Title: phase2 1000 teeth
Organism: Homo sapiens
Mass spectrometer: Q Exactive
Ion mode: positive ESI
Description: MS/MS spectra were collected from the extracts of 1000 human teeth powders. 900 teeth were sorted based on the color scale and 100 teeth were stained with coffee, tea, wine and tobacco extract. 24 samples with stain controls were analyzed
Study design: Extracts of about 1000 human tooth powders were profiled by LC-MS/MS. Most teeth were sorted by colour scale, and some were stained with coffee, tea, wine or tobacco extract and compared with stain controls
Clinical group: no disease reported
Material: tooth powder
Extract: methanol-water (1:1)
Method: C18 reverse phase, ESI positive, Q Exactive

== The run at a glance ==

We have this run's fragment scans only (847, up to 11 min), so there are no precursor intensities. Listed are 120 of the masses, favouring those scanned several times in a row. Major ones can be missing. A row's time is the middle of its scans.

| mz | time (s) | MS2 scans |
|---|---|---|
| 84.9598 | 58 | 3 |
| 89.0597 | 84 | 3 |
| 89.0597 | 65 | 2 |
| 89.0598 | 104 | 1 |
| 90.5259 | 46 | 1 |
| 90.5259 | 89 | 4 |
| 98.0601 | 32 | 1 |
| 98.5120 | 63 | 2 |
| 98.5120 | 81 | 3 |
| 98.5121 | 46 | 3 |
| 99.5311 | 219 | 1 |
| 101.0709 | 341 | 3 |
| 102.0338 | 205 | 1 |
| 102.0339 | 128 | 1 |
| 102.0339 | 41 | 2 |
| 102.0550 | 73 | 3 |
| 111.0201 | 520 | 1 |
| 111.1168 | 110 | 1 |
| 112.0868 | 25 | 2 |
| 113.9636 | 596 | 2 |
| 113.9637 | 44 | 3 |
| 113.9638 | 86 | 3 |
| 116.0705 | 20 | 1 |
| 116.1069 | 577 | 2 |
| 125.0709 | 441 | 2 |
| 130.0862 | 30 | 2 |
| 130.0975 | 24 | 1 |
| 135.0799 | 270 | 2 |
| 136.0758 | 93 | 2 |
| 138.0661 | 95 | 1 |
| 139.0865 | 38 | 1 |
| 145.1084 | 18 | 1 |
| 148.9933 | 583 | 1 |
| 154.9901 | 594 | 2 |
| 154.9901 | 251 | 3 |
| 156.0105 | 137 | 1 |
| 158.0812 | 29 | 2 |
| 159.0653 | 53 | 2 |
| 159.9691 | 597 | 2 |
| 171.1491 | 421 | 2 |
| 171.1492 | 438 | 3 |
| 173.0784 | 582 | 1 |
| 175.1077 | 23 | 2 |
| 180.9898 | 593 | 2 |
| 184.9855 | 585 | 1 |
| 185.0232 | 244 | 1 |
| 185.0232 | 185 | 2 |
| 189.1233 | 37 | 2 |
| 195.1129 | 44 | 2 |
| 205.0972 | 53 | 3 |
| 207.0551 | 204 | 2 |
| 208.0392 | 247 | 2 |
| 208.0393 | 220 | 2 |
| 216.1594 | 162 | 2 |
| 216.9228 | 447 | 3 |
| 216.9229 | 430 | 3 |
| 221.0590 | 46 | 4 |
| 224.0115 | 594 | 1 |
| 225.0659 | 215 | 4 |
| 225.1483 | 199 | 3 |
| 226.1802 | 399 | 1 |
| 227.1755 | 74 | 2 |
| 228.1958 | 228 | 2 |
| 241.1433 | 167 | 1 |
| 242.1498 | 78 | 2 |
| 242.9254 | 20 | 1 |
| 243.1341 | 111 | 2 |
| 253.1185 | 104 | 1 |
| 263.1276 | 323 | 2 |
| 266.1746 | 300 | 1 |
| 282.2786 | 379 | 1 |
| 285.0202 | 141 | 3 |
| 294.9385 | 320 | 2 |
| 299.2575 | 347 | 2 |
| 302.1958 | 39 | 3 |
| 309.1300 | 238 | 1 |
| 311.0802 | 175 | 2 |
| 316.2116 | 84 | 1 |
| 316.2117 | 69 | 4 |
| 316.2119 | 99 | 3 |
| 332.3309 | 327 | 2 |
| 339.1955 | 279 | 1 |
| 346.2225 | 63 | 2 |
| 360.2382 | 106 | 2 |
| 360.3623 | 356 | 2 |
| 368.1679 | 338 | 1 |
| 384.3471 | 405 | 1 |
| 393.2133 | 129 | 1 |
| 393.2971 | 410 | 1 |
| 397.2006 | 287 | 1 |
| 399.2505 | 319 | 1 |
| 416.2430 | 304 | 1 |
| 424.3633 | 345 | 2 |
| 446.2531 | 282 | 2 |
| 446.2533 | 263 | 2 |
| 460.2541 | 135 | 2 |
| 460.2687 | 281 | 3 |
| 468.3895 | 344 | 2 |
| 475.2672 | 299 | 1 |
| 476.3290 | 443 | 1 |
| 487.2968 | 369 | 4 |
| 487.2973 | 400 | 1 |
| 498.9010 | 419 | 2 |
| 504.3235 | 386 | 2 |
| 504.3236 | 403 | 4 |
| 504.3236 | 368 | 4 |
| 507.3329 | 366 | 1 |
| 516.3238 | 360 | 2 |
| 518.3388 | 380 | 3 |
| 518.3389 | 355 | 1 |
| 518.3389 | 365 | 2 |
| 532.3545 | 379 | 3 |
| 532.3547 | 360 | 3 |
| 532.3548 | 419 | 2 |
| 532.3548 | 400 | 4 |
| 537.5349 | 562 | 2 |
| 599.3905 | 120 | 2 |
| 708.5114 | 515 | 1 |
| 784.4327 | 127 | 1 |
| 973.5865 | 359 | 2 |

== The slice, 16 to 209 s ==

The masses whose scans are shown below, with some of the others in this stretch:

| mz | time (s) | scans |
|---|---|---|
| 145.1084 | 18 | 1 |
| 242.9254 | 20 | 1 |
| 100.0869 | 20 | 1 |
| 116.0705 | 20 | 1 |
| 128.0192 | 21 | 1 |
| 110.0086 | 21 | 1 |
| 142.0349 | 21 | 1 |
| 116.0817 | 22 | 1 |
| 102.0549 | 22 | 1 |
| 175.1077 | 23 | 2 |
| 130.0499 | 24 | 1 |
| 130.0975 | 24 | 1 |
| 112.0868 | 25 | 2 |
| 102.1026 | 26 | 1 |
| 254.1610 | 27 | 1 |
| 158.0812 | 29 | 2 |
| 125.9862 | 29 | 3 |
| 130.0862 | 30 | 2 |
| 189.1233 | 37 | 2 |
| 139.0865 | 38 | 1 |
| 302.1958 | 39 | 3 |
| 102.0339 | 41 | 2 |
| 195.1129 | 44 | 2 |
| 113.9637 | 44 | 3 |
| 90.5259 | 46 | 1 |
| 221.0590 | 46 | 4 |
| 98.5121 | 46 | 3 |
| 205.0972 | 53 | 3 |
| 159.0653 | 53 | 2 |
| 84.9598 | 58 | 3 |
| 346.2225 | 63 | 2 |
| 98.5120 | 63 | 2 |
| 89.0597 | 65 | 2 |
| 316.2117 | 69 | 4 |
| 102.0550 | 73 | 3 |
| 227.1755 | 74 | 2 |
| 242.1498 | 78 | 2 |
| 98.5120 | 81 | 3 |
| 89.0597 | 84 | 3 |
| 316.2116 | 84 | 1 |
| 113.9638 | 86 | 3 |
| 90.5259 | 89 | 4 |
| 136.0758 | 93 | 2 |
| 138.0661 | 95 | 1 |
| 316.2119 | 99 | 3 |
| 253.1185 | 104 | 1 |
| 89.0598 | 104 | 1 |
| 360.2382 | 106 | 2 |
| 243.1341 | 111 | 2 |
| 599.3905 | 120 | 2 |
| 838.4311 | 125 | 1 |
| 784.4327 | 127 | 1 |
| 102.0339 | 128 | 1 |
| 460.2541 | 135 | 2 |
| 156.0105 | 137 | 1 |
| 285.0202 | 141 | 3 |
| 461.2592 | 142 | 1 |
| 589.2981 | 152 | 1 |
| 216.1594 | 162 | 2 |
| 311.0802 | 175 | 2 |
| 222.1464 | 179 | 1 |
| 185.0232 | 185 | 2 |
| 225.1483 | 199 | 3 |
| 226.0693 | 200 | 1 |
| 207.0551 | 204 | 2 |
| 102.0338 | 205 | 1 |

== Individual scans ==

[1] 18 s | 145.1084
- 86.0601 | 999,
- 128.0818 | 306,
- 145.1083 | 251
Likely 4-guanidinobutanamide, NC(=O)CCCN=C(N)N (C5H12N4O, [M+H]+). (p = 0.73).
Ranked candidates for C5H12N4O [M+H]+:
  4-guanidinobutanamide, NC(=O)CCCN=C(N)N: 73%
  N-[3-(diaminomethylideneamino)propyl]formamide, NC(N)=NCCCNC=O: 4%
  4-(hydrazinylmethylideneamino)butanamide, NN=CNCCCC(N)=O: 4%
  not listed: 19%
Peak formulas, by exact mass:
  86.0601: C4H8NO+ (*CCCC(N)=O)
  128.0818: C5H10N3O+ loss of NH3
  145.1083: C5H13N4O+ (precursor)

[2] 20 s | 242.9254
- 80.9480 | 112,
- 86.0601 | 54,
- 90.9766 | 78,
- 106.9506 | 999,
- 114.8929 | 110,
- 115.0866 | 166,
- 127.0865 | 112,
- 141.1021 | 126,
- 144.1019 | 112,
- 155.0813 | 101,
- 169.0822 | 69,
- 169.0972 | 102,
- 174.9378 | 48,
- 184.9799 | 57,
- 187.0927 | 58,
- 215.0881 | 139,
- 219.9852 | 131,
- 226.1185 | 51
Probably not a sample metabolite as such: salt cluster ion, C3H3O6Na3K+. (p = 0.92)

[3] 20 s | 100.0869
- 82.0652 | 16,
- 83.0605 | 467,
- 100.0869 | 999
Likely formula C4H9N3 ([M+H]+, ion C4H10N3+). (p = 0.78).
Peak formulas, by exact mass:
  83.0605: C4H7N2+ loss of NH3
  100.0869: C4H10N3+ (precursor)

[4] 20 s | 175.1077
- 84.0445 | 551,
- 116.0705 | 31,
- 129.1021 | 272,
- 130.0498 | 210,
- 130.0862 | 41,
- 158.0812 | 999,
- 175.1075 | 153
Likely Theanine, CCNC(=O)CCC(N)C(=O)O (C7H14N2O3, [M+H]+). (p = 0.88).
Ranked candidates for C7H14N2O3 [M+H]+:
  Theanine, CCNC(=O)CCC(N)C(=O)O: 88%
  not listed: 12%
Peak formulas, by exact mass:
  84.0445: C4H6NO+ loss of C3H9NO2
  129.1021: C6H13N2O+ loss of CH2O2
  130.0498: C5H8NO3+ loss of C2H7N
  130.0862: C6H12NO2+ loss of CH3NO
  158.0812: C7H12NO3+ loss of NH3
  175.1075: C7H15N2O3+ (precursor)

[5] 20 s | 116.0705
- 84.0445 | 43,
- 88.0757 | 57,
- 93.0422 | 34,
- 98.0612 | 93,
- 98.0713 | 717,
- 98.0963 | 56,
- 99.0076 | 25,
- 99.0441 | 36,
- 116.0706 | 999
Ion formula C5H10NO2+; adduct and structure open.

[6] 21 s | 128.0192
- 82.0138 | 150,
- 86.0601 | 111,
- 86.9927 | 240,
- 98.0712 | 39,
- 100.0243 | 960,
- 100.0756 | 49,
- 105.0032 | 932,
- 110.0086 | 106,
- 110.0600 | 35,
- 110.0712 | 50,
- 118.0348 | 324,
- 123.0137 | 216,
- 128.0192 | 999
Probably not a sample metabolite as such: magnesium adduct ion, MgC3H6NO3+. (p = 0.67)

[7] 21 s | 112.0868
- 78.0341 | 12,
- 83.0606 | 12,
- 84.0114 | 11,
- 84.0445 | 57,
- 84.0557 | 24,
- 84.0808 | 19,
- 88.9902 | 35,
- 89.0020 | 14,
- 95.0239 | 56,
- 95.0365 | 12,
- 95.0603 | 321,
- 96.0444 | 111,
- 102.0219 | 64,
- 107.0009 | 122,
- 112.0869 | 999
Likely Histamine, NCCc1c[nH]cn1 (C5H9N3, [M+H]+).

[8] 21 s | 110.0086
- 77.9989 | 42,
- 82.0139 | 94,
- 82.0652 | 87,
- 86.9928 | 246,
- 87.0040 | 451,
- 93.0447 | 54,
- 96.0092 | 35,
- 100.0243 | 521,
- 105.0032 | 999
Probably not a sample metabolite as such: magnesium adduct ion, MgC3H4NO2+. (p = 0.96)

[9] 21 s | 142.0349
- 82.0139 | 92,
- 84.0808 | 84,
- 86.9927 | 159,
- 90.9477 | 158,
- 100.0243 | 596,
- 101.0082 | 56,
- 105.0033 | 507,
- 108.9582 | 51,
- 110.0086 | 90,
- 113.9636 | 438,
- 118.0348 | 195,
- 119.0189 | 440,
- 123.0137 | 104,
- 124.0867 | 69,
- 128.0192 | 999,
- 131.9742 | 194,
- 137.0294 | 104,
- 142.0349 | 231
Probably not a sample metabolite as such: magnesium adduct ion, MgC4H8NO3+. (p = 0.68)

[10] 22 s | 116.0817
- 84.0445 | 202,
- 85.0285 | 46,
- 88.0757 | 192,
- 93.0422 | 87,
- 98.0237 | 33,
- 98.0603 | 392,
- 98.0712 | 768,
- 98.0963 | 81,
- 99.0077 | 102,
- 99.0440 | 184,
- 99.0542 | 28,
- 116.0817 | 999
Likely formula C4H9N3O ([M+H]+, ion C4H10N3O+).

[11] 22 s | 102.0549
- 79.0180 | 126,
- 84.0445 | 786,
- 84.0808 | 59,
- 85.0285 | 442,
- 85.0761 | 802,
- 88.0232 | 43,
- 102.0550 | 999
Likely formula C4H7NO2 ([M+H]+, ion C4H8NO2+). (p = 0.92).
Ranked candidates:
  4-aminobut-2-enoic acid, NCC=CC(=O)O as [M+H]+: 8%
  .gamma.-Amino-.beta.-hydroxybutyric acid, NCC(O)CC(=O)O as [M+H-H2O]+: 6%
  2-aminocyclopropane-1-carboxylic acid, NC1CC1C(=O)O as [M+H]+: 4%
  not listed: 82%
Peak formulas, by exact mass:
  84.0445: C4H6NO+ loss of H2O
  85.0285: C4H5O2+ loss of NH3
  102.0550: C4H8NO2+ (precursor)

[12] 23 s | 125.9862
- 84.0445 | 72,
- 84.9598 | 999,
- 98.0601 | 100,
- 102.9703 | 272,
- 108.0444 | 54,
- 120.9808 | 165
Probably not a sample metabolite as such: calcium adduct ion, CaC3H4NO2+. (p = 0.65)

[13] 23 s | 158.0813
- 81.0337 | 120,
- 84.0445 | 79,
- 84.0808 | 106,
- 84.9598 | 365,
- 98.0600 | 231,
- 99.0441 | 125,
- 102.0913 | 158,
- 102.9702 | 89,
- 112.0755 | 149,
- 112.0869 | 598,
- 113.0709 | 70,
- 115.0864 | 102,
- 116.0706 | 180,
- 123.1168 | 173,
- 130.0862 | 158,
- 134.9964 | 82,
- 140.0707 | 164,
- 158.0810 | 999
Likely formula C7H11NO3 ([M+H]+, ion C7H12NO3+). (p = 0.73).
Peak formulas, by exact mass:
  81.0337: C5H5O+ loss of C2H7NO2
  84.0445: C4H6NO+ loss of C3H6O2
  84.0808: C5H10N+ loss of C2H2O3
  98.0600: C5H8NO+ loss of C2H4O2
  99.0441: C5H7O2+ loss of C2H5NO
  102.0913: C5H12NO+ loss of C2O2
  112.0755: C6H10NO+ loss of CH2O2
  116.0706: C5H10NO2+ loss of C2H2O
  130.0862: C6H12NO2+ loss of CO
  140.0707: C7H10NO2+ loss of H2O
  158.0810: C7H12NO3+ (precursor)

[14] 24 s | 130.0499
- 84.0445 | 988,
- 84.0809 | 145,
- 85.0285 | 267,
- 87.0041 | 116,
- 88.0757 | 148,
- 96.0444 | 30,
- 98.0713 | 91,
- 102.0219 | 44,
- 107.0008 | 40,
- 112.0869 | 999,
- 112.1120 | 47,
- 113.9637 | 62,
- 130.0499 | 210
Ion formula C5H8NO3+; adduct and structure open. May be an in-source fragment.

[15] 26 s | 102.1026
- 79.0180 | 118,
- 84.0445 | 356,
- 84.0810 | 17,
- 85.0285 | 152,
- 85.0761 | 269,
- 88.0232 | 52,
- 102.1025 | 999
Likely formula C4H11N3 ([M+H]+, ion C4H12N3+).

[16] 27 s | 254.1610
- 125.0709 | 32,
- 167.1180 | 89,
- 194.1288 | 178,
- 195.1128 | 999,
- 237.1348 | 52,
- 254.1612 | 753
[M+H]+ of C11H19N5O2; a weak lead is Verpacamide A, NC(N)=NCCCC1NC(=O)C2CCCN2C1=O or something close to it. (p = 0.60).
Peak formulas, by exact mass:
  167.1180: C9H15N2O+ loss of C2H5N3O
  194.1288: C10H16N3O+ loss of CH4N2O
  195.1128: C10H15N2O2+ loss of CH5N3
  237.1348: C11H17N4O2+ loss of NH3
  254.1612: C11H20N5O2+ (precursor)

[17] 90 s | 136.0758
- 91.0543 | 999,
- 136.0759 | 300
Ion formula C8H10NO+; adduct and structure open. A better scan would help confirm this. (p = 0.98).
Peak formulas, by exact mass:
  91.0543: C7H7+ loss of CH3NO
  136.0759: C8H10NO+ (precursor)

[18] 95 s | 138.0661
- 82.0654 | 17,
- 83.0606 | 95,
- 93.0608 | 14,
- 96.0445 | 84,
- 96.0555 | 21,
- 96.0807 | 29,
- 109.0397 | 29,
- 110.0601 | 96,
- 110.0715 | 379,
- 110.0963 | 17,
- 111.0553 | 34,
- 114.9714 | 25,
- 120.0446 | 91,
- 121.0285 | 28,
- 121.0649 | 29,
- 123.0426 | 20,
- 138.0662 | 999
Likely formula C6H7N3O ([M+H]+, ion C6H8N3O+). (p = 0.87).
Peak formulas, by exact mass:
  82.0654: C5H8N+ loss of CN2O
  83.0606: C4H7N2+ loss of C2HNO
  96.0445: C5H6NO+ loss of CH2N2
  96.0555: C4H6N3+ loss of C2H2O
  109.0397: C5H5N2O+ loss of CH3N
  110.0715: C5H8N3+ loss of CO
  111.0553: C5H7N2O+ loss of HCN
  138.0662: C6H8N3O+ (precursor)

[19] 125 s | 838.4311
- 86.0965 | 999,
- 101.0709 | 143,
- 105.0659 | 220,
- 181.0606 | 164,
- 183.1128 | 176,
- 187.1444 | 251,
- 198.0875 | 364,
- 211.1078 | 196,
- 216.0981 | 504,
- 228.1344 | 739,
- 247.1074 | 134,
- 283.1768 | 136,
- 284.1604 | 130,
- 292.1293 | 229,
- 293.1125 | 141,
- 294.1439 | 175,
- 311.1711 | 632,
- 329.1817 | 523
Small ions: 105.0659 C3H9N2O2+, 101.0709 C4H9N2O+, 86.0965 C5H12N+. Commonly read as 86.0965 (leucine or isoleucine immonium), though other structures fit.

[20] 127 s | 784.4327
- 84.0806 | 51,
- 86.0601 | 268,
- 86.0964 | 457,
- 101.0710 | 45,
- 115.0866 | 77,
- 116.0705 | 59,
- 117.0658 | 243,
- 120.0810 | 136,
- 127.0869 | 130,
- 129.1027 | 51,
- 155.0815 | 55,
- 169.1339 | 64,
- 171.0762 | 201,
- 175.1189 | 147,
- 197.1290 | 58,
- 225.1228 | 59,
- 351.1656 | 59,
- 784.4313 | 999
Small ions: 171.0762 C7H11N2O3+, 169.1339 C9H17N2O+, 129.1027 C6H13N2O+, 127.0869 C6H11N2O+, 120.0810 C8H10N+, 117.0658 C4H9N2O2+, 116.0705 C5H10NO2+, 115.0866 C5H11N2O+, 101.0710 C4H9N2O+, 86.0964 C5H12N+, 86.0601 C4H8NO+, 84.0806 C5H10N+. Commonly read as 120.0810 (phenylalanine immonium), 86.0964 (leucine or isoleucine immonium), though other structures fit.

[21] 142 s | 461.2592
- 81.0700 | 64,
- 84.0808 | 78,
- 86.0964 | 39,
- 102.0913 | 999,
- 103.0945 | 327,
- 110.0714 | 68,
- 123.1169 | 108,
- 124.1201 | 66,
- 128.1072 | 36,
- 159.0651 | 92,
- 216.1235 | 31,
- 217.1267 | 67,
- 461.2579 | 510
Small ions: 123.1169 C9H15+, 84.0808 C5H10N+, 81.0700 C6H9+.

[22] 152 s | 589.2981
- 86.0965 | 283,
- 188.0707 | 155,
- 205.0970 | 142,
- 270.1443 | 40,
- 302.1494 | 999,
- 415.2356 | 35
Small ions: 86.0965 C5H12N+. Commonly read as 86.0965 (leucine or isoleucine immonium), though other structures fit.

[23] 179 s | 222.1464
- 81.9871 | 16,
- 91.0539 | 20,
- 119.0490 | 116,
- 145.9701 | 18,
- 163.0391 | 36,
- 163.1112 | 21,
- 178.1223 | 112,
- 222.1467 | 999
Tentative composition C11H21NNaO2+.

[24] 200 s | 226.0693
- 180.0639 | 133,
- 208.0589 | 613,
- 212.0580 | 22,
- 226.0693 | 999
Ion formula C13H9N2O2+; adduct and structure open. What was isolated is the M+1 isotope of that ion.

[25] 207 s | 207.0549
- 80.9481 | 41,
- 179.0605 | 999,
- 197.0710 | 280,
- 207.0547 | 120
Likely phenazine-1-carboxylic acid, O=C(O)c1cccc2nc3ccccc3nc12 (C13H8N2O2, [M+H-H2O]+). (p = 0.88).
Ranked candidates for C13H8N2O2 [M+H-H2O]+:
  phenazine-1-carboxylic acid, O=C(O)c1cccc2nc3ccccc3nc12: 88%
  not listed: 12%
Peak formulas, by exact mass:
  179.0605: C12H7N2+ loss of CO
  207.0547: C13H7N2O+ (precursor)

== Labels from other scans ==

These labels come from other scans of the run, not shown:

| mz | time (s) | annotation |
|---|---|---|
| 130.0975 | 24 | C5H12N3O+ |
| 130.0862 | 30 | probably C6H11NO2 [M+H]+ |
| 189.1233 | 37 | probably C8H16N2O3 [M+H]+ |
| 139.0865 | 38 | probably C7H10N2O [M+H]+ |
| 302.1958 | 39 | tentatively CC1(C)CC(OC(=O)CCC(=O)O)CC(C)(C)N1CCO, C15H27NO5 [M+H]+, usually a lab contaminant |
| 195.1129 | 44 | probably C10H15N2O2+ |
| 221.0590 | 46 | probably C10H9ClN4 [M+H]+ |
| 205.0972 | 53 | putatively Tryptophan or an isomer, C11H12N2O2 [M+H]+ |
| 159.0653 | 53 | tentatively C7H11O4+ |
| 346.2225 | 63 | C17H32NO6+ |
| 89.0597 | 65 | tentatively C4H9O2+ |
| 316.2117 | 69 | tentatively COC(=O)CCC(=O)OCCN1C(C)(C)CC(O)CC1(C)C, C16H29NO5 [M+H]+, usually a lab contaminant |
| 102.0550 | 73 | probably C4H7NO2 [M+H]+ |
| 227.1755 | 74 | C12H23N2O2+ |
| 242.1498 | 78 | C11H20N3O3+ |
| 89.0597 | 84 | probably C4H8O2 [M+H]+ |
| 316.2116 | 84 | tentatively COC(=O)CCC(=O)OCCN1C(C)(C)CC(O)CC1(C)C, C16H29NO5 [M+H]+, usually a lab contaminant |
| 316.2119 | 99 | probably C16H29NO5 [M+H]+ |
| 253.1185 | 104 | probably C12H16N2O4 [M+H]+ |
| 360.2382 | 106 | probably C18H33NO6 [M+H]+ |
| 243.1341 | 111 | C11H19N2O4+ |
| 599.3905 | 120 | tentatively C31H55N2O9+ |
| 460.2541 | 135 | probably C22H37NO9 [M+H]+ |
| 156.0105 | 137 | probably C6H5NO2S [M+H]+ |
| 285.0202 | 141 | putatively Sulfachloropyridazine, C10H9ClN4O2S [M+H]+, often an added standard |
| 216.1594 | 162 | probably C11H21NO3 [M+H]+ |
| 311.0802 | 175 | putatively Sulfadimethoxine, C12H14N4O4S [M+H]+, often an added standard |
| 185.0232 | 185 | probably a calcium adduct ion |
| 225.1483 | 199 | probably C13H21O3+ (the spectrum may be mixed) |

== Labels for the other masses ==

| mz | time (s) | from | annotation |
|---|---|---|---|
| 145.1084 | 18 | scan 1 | likely 4-guanidinobutanamide, C5H12N4O [M+H]+ |
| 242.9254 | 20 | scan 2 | probably a salt cluster ion |
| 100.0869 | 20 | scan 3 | probably C4H9N3 [M+H]+ |
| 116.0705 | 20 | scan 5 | probably C5H10NO2+ |
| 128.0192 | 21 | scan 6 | probably a magnesium adduct ion |
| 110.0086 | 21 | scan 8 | probably a magnesium adduct ion |
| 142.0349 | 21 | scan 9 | probably a magnesium adduct ion |
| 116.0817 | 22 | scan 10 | probably C4H9N3O [M+H]+ |
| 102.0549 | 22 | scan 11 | probably C4H7NO2 [M+H]+ |
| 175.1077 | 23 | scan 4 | likely Theanine, C7H14N2O3 [M+H]+ |
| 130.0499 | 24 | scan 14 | probably C5H8NO3+ |
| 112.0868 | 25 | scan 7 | likely Histamine, C5H9N3 [M+H]+ |
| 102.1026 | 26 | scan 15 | probably C4H11N3 [M+H]+ |
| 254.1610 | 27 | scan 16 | tentatively Verpacamide A or an isomer, C11H19N5O2 [M+H]+ |
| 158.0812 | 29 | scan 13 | probably C7H11NO3 [M+H]+ |
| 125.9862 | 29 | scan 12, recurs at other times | probably a calcium adduct ion (perhaps background, or a peak's tail) |
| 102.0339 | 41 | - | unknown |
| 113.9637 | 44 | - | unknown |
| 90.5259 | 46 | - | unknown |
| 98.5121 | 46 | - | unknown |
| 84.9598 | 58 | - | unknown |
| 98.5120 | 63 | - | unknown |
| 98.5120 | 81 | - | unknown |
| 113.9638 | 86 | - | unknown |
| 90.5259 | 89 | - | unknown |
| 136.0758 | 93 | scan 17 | probably C8H10NO+ |
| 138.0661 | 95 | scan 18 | probably C6H7N3O [M+H]+ |
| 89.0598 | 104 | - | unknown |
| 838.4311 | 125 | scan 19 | unknown |
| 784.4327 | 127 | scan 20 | unknown |
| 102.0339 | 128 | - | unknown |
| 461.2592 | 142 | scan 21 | unknown |
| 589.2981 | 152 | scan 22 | unknown |
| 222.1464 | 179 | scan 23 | tentatively C11H21NNaO2+ |
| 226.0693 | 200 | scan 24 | perhaps an isotope peak of C13H9N2O2+ |
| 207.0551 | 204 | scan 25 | likely phenazine-1-carboxylic acid, C13H8N2O2 [M+H-H2O]+ |
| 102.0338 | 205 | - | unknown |